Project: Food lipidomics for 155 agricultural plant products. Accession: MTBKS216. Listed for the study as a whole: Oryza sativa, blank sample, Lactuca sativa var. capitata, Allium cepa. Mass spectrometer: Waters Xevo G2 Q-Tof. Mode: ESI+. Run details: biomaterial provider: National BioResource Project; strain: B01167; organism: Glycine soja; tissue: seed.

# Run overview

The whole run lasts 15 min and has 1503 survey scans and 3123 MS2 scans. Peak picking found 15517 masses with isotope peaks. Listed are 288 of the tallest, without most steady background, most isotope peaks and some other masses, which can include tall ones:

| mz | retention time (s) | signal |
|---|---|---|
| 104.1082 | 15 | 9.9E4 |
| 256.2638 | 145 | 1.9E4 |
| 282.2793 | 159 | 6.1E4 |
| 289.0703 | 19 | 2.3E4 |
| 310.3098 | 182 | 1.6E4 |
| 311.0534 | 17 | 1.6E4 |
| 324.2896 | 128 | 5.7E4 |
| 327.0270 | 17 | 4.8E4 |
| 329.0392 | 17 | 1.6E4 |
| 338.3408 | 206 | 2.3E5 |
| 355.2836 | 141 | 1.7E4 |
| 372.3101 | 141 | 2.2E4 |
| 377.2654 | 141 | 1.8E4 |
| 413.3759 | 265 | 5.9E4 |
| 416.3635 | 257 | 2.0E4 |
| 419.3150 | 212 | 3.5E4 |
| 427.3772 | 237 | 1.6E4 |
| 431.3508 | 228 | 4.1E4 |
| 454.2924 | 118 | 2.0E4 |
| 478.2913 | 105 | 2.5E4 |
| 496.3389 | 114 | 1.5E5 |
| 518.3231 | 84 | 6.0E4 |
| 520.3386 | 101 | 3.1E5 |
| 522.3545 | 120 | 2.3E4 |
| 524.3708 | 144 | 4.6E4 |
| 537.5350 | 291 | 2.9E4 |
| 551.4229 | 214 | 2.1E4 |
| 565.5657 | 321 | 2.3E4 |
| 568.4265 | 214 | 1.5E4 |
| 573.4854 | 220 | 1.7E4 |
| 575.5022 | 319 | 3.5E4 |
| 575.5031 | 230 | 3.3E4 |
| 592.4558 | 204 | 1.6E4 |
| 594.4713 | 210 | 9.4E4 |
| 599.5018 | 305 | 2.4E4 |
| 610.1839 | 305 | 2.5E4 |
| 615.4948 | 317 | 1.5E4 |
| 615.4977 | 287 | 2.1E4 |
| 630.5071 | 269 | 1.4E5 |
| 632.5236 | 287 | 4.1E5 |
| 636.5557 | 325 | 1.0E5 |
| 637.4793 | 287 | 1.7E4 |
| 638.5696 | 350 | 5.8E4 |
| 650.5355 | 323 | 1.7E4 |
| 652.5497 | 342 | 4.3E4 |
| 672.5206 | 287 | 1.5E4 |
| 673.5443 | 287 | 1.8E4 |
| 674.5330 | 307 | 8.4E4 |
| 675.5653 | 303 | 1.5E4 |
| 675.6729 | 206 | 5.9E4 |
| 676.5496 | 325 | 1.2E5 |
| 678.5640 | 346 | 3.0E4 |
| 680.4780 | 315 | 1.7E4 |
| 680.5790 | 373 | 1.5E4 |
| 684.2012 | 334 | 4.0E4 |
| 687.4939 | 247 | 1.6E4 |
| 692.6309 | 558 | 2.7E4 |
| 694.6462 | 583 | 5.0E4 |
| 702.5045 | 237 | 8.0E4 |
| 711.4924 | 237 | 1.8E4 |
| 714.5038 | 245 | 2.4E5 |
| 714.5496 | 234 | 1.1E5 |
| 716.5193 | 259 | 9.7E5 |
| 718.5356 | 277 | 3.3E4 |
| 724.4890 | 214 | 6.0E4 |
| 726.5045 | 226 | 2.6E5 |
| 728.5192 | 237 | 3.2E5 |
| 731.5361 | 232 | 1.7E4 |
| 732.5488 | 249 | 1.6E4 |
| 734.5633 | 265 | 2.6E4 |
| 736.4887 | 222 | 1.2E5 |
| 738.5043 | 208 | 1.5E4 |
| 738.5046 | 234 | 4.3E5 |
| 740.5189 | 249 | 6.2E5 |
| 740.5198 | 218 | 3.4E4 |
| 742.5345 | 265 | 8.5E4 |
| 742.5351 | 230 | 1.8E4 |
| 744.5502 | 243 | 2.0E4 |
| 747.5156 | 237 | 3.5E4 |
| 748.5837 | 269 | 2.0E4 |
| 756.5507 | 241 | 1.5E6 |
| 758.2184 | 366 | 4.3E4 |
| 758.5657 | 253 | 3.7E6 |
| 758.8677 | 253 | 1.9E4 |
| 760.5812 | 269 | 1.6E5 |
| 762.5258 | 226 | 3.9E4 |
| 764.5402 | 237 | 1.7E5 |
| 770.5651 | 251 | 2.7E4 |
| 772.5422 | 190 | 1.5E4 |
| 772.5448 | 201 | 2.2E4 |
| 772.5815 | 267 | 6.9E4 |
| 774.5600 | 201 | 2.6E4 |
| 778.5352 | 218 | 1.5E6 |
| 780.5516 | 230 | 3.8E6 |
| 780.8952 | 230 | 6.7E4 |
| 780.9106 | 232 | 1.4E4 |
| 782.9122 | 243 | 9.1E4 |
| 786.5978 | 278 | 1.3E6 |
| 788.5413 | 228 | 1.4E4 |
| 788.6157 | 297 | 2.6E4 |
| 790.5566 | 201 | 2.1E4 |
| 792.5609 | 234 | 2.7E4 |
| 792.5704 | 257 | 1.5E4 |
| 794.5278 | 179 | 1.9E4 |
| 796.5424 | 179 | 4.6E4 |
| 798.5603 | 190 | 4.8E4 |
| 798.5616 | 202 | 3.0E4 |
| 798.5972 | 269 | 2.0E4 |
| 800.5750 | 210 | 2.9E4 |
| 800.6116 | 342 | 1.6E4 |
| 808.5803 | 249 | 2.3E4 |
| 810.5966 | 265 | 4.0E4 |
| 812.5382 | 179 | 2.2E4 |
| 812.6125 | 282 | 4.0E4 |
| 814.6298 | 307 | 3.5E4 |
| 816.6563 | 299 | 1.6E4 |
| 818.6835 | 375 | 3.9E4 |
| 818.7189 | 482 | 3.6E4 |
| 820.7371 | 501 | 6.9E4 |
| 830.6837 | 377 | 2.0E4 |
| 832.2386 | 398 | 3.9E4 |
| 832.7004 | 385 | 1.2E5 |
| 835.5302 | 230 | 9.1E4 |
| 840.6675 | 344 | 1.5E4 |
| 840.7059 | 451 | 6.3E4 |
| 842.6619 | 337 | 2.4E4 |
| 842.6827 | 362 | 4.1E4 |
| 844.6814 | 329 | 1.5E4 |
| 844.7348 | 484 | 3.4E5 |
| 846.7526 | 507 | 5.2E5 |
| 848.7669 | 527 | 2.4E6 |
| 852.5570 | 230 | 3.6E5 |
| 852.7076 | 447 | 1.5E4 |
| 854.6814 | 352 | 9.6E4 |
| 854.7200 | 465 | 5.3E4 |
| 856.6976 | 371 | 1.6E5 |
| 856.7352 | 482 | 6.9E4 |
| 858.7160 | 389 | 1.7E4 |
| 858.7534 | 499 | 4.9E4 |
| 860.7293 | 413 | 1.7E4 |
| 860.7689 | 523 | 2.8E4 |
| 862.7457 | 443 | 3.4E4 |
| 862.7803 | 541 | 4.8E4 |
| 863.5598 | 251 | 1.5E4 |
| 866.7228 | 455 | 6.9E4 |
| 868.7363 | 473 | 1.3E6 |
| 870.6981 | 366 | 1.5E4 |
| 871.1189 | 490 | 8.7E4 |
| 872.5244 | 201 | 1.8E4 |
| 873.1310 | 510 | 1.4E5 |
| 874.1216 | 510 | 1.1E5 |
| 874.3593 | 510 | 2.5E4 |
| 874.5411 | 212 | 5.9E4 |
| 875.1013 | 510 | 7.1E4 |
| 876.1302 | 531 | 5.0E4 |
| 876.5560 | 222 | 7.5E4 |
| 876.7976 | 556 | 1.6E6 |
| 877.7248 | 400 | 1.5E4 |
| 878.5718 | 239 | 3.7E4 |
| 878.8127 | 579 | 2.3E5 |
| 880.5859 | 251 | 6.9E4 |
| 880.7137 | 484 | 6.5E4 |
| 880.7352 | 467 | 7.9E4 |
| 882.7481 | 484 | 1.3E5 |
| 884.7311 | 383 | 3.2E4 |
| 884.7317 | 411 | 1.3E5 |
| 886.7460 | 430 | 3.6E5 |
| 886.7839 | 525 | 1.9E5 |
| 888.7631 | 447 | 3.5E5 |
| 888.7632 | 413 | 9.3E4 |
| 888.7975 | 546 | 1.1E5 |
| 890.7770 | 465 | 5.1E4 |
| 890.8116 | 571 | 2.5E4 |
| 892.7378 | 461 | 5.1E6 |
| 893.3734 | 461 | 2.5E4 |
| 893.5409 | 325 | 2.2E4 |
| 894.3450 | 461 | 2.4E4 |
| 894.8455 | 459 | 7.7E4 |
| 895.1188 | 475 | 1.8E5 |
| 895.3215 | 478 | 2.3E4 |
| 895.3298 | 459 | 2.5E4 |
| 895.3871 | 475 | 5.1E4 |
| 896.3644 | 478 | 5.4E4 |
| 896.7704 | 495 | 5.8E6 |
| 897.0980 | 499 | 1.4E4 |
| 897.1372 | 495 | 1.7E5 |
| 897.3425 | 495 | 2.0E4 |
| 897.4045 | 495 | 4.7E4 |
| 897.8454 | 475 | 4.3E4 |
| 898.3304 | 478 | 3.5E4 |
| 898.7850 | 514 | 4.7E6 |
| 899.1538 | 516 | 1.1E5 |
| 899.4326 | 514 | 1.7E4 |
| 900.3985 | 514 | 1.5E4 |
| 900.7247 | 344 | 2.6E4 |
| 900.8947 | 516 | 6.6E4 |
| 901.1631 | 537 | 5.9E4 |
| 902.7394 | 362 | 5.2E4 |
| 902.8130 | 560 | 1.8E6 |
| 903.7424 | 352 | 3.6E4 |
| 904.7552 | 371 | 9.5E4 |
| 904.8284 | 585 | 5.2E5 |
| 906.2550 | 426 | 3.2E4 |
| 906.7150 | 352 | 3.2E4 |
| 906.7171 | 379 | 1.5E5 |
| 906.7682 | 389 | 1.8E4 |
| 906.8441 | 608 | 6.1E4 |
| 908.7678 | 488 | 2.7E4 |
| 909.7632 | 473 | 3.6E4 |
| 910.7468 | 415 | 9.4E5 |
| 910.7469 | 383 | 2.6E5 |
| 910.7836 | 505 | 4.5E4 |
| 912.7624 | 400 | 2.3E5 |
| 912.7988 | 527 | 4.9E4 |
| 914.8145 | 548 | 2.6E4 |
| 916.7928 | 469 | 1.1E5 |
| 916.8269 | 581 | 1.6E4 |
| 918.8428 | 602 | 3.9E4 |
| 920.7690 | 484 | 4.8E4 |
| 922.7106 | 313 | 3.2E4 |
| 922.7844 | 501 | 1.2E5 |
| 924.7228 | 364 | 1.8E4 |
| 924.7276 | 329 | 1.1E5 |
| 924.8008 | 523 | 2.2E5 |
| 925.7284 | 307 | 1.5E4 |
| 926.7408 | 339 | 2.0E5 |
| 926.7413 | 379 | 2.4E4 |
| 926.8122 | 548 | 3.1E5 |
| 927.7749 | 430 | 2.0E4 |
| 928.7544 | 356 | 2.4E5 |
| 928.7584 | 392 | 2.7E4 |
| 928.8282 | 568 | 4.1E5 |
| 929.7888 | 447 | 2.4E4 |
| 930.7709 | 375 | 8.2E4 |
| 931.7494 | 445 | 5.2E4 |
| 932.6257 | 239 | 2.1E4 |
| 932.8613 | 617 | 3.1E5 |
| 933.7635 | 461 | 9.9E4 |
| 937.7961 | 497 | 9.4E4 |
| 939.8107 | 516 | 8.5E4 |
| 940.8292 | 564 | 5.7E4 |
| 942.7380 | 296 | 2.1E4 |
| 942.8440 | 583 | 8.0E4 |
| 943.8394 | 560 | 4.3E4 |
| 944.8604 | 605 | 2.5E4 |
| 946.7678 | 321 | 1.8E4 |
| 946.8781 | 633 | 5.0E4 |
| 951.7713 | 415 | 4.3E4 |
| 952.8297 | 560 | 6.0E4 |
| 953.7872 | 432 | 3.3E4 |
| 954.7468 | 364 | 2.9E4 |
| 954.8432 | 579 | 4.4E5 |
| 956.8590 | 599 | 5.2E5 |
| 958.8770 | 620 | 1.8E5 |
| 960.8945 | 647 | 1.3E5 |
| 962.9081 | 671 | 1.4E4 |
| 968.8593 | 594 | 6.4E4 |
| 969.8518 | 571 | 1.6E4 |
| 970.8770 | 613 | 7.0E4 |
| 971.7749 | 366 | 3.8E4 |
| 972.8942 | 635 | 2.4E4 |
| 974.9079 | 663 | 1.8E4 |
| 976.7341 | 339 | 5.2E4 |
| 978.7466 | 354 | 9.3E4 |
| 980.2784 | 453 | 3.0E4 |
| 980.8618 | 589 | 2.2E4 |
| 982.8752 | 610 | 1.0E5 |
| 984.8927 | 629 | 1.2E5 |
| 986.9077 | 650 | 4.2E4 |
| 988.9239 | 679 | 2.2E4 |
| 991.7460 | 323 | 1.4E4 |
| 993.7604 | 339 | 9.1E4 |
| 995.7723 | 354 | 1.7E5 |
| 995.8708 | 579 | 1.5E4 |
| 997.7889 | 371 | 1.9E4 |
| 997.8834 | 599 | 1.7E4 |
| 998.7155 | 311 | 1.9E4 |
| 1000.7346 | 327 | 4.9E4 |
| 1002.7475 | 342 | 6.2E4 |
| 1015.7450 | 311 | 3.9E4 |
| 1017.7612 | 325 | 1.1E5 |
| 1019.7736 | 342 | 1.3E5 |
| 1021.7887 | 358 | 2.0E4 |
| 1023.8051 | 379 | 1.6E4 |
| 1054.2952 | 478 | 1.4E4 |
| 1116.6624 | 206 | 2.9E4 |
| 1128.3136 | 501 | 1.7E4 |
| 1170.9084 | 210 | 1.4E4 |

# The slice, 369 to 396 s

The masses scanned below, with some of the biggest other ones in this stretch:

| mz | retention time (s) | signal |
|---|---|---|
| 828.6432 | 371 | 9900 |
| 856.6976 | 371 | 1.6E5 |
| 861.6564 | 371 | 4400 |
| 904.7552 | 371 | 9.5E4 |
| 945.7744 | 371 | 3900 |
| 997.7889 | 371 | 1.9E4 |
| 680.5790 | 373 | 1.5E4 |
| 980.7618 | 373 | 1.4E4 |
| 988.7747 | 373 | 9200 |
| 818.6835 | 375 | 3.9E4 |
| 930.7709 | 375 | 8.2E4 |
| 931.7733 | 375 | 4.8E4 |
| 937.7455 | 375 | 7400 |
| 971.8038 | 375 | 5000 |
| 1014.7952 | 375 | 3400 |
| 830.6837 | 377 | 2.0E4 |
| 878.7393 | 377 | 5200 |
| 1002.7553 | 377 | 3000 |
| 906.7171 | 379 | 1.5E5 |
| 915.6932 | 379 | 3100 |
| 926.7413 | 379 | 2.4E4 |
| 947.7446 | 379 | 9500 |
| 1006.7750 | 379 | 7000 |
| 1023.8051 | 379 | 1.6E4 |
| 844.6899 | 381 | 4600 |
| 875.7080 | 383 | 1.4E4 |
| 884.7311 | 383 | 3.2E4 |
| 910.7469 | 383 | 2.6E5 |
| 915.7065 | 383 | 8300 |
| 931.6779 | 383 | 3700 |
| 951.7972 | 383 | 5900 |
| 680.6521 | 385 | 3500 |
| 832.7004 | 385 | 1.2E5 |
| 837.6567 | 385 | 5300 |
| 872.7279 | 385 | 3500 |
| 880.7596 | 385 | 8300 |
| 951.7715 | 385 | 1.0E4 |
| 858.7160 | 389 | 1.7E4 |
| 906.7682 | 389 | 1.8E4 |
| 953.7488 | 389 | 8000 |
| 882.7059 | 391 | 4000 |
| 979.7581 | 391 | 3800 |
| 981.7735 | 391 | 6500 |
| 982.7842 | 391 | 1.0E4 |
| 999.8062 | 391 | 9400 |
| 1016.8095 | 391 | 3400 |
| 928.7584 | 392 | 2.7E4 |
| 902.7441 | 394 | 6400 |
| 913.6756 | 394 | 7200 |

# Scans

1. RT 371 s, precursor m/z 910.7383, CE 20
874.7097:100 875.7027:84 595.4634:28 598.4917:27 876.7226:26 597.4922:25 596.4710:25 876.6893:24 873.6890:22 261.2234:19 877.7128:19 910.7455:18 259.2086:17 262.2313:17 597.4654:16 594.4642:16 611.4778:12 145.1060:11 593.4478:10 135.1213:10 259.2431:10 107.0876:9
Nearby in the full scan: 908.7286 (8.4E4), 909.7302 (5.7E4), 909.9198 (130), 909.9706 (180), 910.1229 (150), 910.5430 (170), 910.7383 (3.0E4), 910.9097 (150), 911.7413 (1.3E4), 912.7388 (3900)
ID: Ion formula probably C57H98NO7+. The selected precursor is its M+2 isotope peak.

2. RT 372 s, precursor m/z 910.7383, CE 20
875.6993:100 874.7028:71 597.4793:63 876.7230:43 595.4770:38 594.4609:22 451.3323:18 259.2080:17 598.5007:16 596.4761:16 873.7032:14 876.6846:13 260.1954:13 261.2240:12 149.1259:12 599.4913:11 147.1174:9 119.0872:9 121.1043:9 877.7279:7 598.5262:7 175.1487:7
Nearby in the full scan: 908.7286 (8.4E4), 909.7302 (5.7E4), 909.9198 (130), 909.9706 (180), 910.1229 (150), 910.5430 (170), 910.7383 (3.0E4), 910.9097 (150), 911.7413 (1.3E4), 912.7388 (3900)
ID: Ion formula probably C57H98NO7+. The selected precursor is its M+2 isotope peak.

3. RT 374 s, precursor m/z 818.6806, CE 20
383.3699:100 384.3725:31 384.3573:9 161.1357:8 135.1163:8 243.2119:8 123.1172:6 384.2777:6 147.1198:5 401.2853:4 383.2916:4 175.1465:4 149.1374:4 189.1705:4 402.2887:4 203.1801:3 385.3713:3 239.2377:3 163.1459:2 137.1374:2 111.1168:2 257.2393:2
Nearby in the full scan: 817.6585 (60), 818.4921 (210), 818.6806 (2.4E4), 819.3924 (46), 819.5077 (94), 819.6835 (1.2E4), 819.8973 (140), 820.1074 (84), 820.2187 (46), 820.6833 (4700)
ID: Likely CCCCCCCCCCCCCCCC(=O)OCC1OC(OC2CCC3(C)C(=CCC4C3CCC3(C)C(C(C)CCC(C)C(C)C)CCC43)C2)C(O)C(O)C1O or a close isomer (C50H88O7, [M+NH4]+).
Peak formulas, by exact mass: 123.1172 = C9H15+ | 135.1163 = C10H15+ | 243.2119 = C18H27+ | 383.3699 = C28H47+ | 384.2777 = C21H38NO5+ | 401.2853 = C29H37O+

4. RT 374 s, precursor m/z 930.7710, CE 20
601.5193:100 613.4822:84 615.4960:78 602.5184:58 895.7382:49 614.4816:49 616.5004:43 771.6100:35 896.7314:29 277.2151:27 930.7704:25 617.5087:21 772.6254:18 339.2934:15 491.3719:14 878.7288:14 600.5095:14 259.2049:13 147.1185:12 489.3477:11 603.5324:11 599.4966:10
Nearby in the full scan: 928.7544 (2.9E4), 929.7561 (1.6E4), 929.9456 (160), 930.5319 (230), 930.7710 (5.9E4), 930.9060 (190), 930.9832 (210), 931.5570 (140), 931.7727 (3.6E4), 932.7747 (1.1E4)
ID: Ion formula C57H104NO8+; adduct and structure open.
Peak formulas, by exact mass: 147.1185 = C11H15+ | 259.2049 = C18H27O+ | 277.2151 = C18H29O2+ | 601.5193 = C39H69O4+ | 602.5184 = C38H68NO4+ | 603.5324 = C39H71O4+ | 613.4822 = C39H65O5+ | 614.4816 = C38H64NO5+ | 615.4960 = C39H67O5+ | 616.5004 = C38H66NO5+ | 878.7288 = C56H96NO6+ | 895.7382 = C57H99O7+ (loss of H2O + NH3) | 896.7314 = C56H98NO7+ | 930.7704 = precursor

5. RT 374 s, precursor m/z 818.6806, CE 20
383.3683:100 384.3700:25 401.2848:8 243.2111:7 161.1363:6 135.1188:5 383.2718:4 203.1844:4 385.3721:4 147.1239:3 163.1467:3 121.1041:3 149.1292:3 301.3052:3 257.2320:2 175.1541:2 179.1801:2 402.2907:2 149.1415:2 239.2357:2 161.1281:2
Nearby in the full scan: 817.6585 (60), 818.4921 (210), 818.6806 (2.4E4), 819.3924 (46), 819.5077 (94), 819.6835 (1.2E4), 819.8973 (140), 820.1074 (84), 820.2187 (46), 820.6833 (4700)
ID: Tentatively CCCCCCCCCCCCCCCC(=O)OCC1OC(OC2CCC3(C)C(=CCC4C3CCC3(C)C(C(C)CCC(C)C(C)C)CCC43)C2)C(O)C(O)C1O or a related isomer (C50H88O7, [M+NH4]+).
Peak formulas, by exact mass: 135.1188 = C10H15+ | 243.2111 = C18H27+ | 383.2718 = C29H35+ | 383.3683 = C28H47+ | 401.2848 = C29H37O+

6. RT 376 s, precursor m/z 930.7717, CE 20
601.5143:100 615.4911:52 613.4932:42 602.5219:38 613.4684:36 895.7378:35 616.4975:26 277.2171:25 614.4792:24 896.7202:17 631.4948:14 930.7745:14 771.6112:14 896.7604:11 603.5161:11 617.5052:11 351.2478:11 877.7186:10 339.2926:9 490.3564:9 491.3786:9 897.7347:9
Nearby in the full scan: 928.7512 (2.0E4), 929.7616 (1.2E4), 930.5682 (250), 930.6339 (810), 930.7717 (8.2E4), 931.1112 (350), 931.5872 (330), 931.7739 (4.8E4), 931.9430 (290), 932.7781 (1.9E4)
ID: Ion formula probably C57H104NO8+.
Peak formulas, by exact mass: 277.2171 = C18H29O2+ | 339.2926 = C21H39O3+ | 490.3564 = C29H48NO5+ | 602.5219 = C38H68NO4+ | 613.4684 = C35H65O8+ | 614.4792 = C38H64NO5+ | 615.4911 = C35H67O8+ | 616.4975 = C38H66NO5+ | 617.5052 = C35H69O8+ | 631.4948 = C39H67O6+ | 771.6112 = C48H83O7+ | 895.7378 = C57H99O7+ (loss of H2O + NH3) | 930.7745 = precursor

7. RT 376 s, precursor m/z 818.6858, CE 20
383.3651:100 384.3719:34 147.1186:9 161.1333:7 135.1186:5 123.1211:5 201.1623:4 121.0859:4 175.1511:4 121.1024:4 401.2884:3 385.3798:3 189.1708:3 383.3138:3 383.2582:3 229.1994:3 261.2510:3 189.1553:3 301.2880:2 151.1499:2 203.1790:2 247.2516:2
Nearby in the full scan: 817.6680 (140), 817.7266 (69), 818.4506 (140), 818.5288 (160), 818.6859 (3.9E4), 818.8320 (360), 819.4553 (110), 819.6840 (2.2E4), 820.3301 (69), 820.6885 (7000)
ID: Ion formula C50H92NO7+; adduct and structure open. This scan alone may not settle the call.

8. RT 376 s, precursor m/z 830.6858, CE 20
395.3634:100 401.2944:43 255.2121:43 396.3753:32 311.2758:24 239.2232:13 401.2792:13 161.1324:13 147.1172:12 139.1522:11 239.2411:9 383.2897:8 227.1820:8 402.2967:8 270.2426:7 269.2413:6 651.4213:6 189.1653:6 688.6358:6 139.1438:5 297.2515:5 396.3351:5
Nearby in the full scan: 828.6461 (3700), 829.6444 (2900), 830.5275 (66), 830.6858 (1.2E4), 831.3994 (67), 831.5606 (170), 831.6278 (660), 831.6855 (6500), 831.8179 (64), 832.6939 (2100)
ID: Ion formula C51H92NO7+; adduct and structure open.
Peak formulas, by exact mass: 147.1172 = C11H15+ | 161.1324 = C12H17+ | 189.1653 = C14H21+ | 227.1820 = C17H23+ | 255.2121 = C19H27+ | 270.2426 = C16H32NO2+ | 311.2758 = C23H35+

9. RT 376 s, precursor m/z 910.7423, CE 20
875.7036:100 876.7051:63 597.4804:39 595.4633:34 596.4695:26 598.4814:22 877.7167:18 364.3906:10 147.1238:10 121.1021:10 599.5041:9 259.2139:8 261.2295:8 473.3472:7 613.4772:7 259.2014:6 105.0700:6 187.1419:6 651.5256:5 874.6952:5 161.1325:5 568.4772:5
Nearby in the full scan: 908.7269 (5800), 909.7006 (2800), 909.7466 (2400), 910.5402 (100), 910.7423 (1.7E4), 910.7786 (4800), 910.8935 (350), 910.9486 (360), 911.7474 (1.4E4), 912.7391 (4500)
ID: Ion formula C57H100NO7+; adduct and structure open. Class: Glycerolipids.
Peak formulas, by exact mass: 105.0700 = C8H9+ | 121.1021 = C9H13+ | 161.1325 = C12H17+ | 568.4772 = C37H62NO3+ | 596.4695 = C38H62NO4+ | 598.4814 = C38H64NO4+ | 599.5041 = C39H67O4+ | 651.5256 = C39H71O7+ | 876.7051 = C56H94NO6+

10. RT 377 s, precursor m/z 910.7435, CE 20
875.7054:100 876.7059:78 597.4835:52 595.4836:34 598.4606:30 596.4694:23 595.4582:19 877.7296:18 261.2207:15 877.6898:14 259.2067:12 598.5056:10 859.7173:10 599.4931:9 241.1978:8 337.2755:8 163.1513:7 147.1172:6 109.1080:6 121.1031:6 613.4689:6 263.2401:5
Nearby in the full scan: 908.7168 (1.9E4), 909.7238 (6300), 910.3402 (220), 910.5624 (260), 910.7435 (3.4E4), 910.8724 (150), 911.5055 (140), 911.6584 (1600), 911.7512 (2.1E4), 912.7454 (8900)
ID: Ion formula C57H100NO7+; adduct and structure open.
Peak formulas, by exact mass: 121.1031 = C9H13+ | 147.1172 = C11H15+ | 241.1978 = C18H25+ | 259.2067 = C18H27O+ | 261.2207 = C18H29O+ | 263.2401 = C18H31O+ | 337.2755 = C21H37O3+ | 595.4582 = C35H63O7+ | 596.4694 = C38H62NO4+ | 598.5056 = C35H68NO6+ | 599.4931 = C35H67O7+ | 876.7059 = C56H94NO6+

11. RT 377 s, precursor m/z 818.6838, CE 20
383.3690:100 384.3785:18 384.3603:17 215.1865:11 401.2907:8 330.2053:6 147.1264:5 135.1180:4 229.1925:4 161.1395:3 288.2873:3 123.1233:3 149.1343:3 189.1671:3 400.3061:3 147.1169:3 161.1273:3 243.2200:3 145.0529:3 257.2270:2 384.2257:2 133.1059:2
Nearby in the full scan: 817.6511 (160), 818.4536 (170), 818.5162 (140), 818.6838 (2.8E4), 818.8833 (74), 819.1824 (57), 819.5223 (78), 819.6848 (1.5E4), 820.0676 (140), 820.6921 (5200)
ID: Tentatively CCCCCCCCCCCCCCCC(=O)OCC1OC(OC2CCC3(C)C(=CCC4C3CCC3(C)C(C(C)CCC(C)C(C)C)CCC43)C2)C(O)C(O)C1O or a related isomer (C50H88O7, [M+NH4]+).
Peak formulas, by exact mass: 135.1180 = C10H15+ | 383.3690 = C28H47+ | 401.2907 = C22H41O6+

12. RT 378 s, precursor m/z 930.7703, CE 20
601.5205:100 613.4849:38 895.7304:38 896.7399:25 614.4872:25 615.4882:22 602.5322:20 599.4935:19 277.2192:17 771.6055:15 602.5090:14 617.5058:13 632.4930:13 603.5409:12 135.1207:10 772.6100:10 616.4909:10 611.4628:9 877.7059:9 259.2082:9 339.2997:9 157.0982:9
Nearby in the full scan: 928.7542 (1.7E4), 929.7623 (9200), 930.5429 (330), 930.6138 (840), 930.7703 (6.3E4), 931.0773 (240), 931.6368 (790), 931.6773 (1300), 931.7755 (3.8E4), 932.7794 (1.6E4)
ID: Ion formula probably C57H104NO8+.
Peak formulas, by exact mass: 259.2082 = C18H27O+ | 277.2192 = C18H29O2+ | 599.4935 = C35H67O7+ | 601.5205 = C39H69O4+ | 603.5409 = C39H71O4+ | 613.4849 = C39H65O5+ | 615.4882 = C35H67O8+ | 617.5058 = C35H69O8+ | 632.4930 = C38H66NO6+ | 772.6100 = C47H82NO7+ | 896.7399 = C56H98NO7+

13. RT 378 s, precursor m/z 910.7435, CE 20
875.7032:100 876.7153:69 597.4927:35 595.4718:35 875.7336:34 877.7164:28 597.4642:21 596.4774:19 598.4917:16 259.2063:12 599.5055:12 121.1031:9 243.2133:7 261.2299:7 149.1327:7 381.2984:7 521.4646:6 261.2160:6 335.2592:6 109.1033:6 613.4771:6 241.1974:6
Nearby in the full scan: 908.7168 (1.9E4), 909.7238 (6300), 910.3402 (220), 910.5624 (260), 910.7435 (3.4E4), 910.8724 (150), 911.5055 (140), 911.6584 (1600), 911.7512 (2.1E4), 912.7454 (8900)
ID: Ion formula C57H100NO7+; adduct and structure open.
Peak formulas, by exact mass: 121.1031 = C9H13+ | 149.1327 = C11H17+ | 241.1974 = C18H25+ | 243.2133 = C18H27+ | 259.2063 = C18H27O+ | 335.2592 = C21H35O3+ | 381.2984 = C23H41O4+ | 595.4718 = C39H63O4+ | 597.4927 = C39H65O4+ | 599.5055 = C39H67O4+ | 876.7153 = C56H94NO6+

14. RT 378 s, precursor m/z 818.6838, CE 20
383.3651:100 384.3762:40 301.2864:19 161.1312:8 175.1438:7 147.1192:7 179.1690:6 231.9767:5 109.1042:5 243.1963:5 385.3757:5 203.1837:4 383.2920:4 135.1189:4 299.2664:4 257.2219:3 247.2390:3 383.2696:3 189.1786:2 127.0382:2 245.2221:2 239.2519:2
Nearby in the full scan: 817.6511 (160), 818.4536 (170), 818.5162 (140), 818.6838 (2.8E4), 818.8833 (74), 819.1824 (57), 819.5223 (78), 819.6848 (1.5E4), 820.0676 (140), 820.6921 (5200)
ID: Ion formula C50H92NO7+; adduct and structure open. This scan alone may not settle the call.

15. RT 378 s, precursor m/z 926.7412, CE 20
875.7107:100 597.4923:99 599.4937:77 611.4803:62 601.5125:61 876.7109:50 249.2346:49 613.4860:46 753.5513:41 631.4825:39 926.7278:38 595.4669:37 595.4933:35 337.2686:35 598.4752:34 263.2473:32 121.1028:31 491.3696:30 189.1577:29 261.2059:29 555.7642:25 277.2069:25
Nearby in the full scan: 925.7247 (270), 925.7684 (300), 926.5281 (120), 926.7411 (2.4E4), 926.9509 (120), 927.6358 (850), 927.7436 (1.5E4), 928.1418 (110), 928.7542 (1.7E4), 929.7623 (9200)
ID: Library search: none. No formula scored well. Fragments with one fitting formula: 121.1028 C9H13+.

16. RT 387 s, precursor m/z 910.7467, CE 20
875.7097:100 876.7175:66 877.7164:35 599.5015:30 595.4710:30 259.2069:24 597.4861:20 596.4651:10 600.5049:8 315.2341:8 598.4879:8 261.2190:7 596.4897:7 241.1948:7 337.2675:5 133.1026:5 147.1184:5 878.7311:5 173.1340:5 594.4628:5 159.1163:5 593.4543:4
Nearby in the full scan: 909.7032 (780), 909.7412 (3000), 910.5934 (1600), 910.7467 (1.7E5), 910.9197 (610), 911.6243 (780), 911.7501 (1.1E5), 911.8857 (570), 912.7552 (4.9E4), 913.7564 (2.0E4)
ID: Ion formula C57H100NO7+; adduct and structure open.
Peak formulas, by exact mass: 133.1026 = C10H13+ | 147.1184 = C11H15+ | 159.1163 = C12H15+ | 173.1340 = C13H17+ | 241.1948 = C18H25+ | 259.2069 = C18H27O+ | 315.2341 = C21H31O2+ | 593.4543 = C39H61O4+ | 595.4710 = C39H63O4+ | 596.4897 = C35H66NO6+ | 597.4861 = C39H65O4+ | 599.5015 = C39H67O4+ | 875.7097 = C57H95O6+ (loss of H2O + NH3) | 876.7175 = C56H94NO6+ | 878.7311 = C56H96NO6+ (loss of CH4O)

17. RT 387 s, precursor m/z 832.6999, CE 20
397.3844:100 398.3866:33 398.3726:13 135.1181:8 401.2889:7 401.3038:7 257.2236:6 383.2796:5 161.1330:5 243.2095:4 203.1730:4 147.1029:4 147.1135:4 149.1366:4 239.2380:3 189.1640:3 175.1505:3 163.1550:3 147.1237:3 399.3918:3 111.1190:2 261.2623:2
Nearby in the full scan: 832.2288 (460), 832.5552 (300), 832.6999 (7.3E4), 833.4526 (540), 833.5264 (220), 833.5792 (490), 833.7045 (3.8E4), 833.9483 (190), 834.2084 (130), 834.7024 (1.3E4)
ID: Level 2: Sitoindoside I | C51H90O7 | [M+NH4]+ | CCCCCCCCCCCCCCCC(=O)OCC1OC(OC2CCC3(C)C(=CCC4C3CCC3(C)C(C(C)CCC(CC)C(C)C)CCC43)C2)C(O)C(O)C1O Chain, branch and double-bond positions are not determined.
Peak formulas, by exact mass: 135.1181 = C10H15+ | 161.1330 = C12H17+ | 175.1505 = C13H19+ | 189.1640 = C14H21+ | 239.2380 = C16H31O+ | 383.2796 = C22H39O5+ | 397.3844 = C29H49+

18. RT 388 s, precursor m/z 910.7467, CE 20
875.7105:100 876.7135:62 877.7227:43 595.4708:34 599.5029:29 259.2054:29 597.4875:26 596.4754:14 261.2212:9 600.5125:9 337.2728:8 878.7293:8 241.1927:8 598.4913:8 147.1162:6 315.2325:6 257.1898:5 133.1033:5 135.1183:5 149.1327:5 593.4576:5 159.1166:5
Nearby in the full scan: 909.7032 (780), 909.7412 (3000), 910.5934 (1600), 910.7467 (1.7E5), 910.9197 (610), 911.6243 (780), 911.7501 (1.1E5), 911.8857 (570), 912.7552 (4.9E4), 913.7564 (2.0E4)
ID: Ion formula C57H100NO7+; adduct and structure open. Class: Glycerolipids.
Peak formulas, by exact mass: 135.1183 = C10H15+ | 147.1162 = C11H15+ | 149.1327 = C11H17+ | 159.1166 = C12H15+ | 257.1898 = C18H25O+ | 259.2054 = C18H27O+ | 261.2212 = C18H29O+ | 315.2325 = C21H31O2+ | 337.2728 = C21H37O3+ | 593.4576 = C39H61O4+ | 595.4708 = C39H63O4+ | 597.4875 = C39H65O4+ | 599.5029 = C39H67O4+ | 875.7105 = C57H95O6+ (loss of H2O + NH3) | 876.7135 = C56H94NO6+ | 878.7293 = C56H96NO6+ (loss of CH4O)

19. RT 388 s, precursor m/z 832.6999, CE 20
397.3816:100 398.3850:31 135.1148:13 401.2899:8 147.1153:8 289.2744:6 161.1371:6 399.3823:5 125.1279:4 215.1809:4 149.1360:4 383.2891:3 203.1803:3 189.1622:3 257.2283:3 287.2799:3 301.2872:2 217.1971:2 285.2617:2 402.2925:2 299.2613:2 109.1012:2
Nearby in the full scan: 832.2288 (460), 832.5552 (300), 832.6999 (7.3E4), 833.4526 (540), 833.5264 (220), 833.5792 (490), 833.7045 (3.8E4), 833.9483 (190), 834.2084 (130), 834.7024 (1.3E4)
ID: Putatively Sitoindoside I (C51H90O7, [M+NH4]+): CCCCCCCCCCCCCCCC(=O)OCC1OC(OC2CCC3(C)C(=CCC4C3CCC3(C)C(C(C)CCC(CC)C(C)C)CCC43)C2)C(O)C(O)C1O The spectrum does not place double bonds or branches.
Peak formulas, by exact mass: 109.1012 = C8H13+ | 203.1803 = C15H23+ | 215.1809 = C16H23+ | 217.1971 = C16H25+ | 257.2283 = C19H29+ | 397.3816 = C29H49+ | 401.2899 = C22H41O6+

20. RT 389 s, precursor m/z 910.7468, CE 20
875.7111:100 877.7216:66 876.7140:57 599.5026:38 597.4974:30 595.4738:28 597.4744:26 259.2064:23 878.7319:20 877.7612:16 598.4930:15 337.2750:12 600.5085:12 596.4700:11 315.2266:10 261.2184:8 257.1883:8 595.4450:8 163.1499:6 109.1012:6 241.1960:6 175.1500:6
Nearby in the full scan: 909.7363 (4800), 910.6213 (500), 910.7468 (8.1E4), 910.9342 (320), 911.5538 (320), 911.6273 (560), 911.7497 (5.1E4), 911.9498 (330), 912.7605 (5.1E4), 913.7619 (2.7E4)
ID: Ion formula C57H100NO7+; adduct and structure open.
Peak formulas, by exact mass: 109.1012 = C8H13+ | 163.1499 = C12H19+ | 175.1500 = C13H19+ | 241.1960 = C18H25+ | 259.2064 = C18H27O+ | 337.2750 = C21H37O3+ | 595.4738 = C39H63O4+ | 596.4700 = C38H62NO4+ | 597.4744 = C35H65O7+ | 599.5026 = C39H67O4+ | 875.7111 = C57H95O6+ (loss of H2O + NH3) | 876.7140 = C56H94NO6+ | 878.7319 = C56H96NO6+ (loss of CH4O)

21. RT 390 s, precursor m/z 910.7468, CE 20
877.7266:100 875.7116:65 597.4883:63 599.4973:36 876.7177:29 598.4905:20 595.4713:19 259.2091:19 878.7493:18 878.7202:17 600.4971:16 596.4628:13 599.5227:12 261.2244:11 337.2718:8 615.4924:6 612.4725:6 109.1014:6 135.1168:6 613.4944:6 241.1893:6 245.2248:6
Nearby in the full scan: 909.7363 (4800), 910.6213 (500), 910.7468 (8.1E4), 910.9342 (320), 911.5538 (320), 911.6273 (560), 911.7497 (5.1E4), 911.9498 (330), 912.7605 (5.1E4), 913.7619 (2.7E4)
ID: Ion formula C57H100NO7+; adduct and structure open.
Peak formulas, by exact mass: 109.1014 = C8H13+ | 135.1168 = C10H15+ | 259.2091 = C18H27O+ | 261.2244 = C18H29O+ | 595.4713 = C39H63O4+ | 597.4883 = C39H65O4+ | 599.5227 = C36H71O6+ | 600.4971 = C38H66NO4+ | 875.7116 = C57H95O6+ (loss of H2O + NH3) | 878.7202 = C56H96NO6+ (loss of CH4O)

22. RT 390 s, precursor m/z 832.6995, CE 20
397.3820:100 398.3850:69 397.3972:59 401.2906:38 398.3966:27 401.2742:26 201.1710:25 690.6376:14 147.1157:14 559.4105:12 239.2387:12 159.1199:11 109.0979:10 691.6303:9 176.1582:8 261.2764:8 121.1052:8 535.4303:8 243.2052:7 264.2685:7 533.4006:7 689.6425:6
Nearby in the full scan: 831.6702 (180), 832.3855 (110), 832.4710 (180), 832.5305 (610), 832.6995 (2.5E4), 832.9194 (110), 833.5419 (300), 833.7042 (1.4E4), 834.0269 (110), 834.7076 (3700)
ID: Ion formula C51H94NO7+; adduct and structure open.

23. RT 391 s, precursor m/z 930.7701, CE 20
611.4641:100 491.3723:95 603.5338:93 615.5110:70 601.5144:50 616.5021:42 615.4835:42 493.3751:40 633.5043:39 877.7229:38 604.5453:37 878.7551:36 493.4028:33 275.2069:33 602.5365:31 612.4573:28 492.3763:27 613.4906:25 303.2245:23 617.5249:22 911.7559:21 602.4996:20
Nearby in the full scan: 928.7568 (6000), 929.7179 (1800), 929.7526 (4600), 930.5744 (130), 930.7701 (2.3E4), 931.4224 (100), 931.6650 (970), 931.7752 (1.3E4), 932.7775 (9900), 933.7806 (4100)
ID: Ion formula probably C57H104NO8+. This scan alone may not settle the call.
Peak formulas, by exact mass: 493.3751 = C26H53O8+ | 493.4028 = C34H53O2+ | 602.4996 = C34H68NO7+ | 602.5365 = C35H72NO6+ | 603.5338 = C39H71O4+ | 613.4906 = C39H65O5+ | 615.4835 = C35H67O8+ | 878.7551 = C53H100NO8+ (loss of C4H4)

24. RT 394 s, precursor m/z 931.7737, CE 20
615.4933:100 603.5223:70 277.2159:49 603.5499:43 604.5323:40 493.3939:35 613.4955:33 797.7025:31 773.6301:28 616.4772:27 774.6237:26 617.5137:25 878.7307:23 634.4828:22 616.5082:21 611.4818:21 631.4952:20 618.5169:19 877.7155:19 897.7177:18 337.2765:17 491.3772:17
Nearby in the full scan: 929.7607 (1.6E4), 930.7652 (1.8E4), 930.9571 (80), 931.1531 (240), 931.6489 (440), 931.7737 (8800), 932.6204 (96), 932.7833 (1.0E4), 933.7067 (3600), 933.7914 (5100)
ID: Ion formula probably C61H103O6+.

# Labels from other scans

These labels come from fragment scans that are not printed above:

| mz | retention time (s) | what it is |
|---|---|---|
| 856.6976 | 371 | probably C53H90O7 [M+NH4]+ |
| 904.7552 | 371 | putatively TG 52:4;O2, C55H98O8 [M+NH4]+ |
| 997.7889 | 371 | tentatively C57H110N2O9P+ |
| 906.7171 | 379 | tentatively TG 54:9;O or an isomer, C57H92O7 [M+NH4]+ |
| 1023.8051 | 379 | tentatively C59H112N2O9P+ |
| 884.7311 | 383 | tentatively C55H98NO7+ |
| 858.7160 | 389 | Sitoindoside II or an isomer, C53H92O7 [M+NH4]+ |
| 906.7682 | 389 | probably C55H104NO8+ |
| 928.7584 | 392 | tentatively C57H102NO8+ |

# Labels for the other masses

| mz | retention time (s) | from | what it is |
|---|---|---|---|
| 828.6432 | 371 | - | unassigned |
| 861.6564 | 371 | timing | probably [M+Na]+ of the molecule that gives 856.6976 (C53H90O7) |
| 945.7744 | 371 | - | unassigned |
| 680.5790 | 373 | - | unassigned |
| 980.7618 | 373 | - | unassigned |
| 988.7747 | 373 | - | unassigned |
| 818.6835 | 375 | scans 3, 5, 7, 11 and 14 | likely CCCCCCCCCCCCCCCC(=O)OCC1OC(OC2CCC3(C)C(=CCC4C3CCC3(C)C(C(C)CCC(C)C(C)C)CCC43)C2)C(O)C(O)C1O or an isomer, C50H88O7 [M+NH4]+ |
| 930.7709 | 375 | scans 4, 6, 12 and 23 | C57H104NO8+ |
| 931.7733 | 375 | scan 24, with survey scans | probably an isotope peak of 930.7709, and not the ion that its scan alone suggests |
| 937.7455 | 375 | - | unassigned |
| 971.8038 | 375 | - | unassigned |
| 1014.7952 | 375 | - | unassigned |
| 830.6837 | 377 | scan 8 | C51H92NO7+ |
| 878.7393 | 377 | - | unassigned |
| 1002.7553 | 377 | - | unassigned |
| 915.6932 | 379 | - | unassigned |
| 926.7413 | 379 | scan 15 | unassigned |
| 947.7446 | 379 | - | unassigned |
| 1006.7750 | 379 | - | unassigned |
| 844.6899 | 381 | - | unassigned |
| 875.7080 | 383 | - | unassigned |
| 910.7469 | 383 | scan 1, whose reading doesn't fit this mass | unassigned |
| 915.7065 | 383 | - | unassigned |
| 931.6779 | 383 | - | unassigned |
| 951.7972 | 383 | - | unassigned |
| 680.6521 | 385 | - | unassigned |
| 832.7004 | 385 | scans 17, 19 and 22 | putatively Sitoindoside I or an isomer, C51H90O7 [M+NH4]+ |
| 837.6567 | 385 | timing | probably [M+Na]+ of the molecule that gives 832.7004 (putatively Sitoindoside I or an isomer) |
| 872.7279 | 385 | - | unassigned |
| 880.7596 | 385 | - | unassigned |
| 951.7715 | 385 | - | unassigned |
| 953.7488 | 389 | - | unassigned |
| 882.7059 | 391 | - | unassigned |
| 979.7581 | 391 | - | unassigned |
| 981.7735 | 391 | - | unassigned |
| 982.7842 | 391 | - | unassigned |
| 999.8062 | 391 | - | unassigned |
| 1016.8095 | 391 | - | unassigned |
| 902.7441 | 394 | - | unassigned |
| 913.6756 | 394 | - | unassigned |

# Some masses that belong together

- At 371 s, 2 masses probably come from one molecule, C53H90O7: 856.6976 [M+NH4]+ and 861.6564 [M+Na]+.
- At 385 s, 2 masses probably come from one molecule, putatively Sitoindoside I or an isomer (C51H90O7): 832.7004 [M+NH4]+ and 837.6567 [M+Na]+.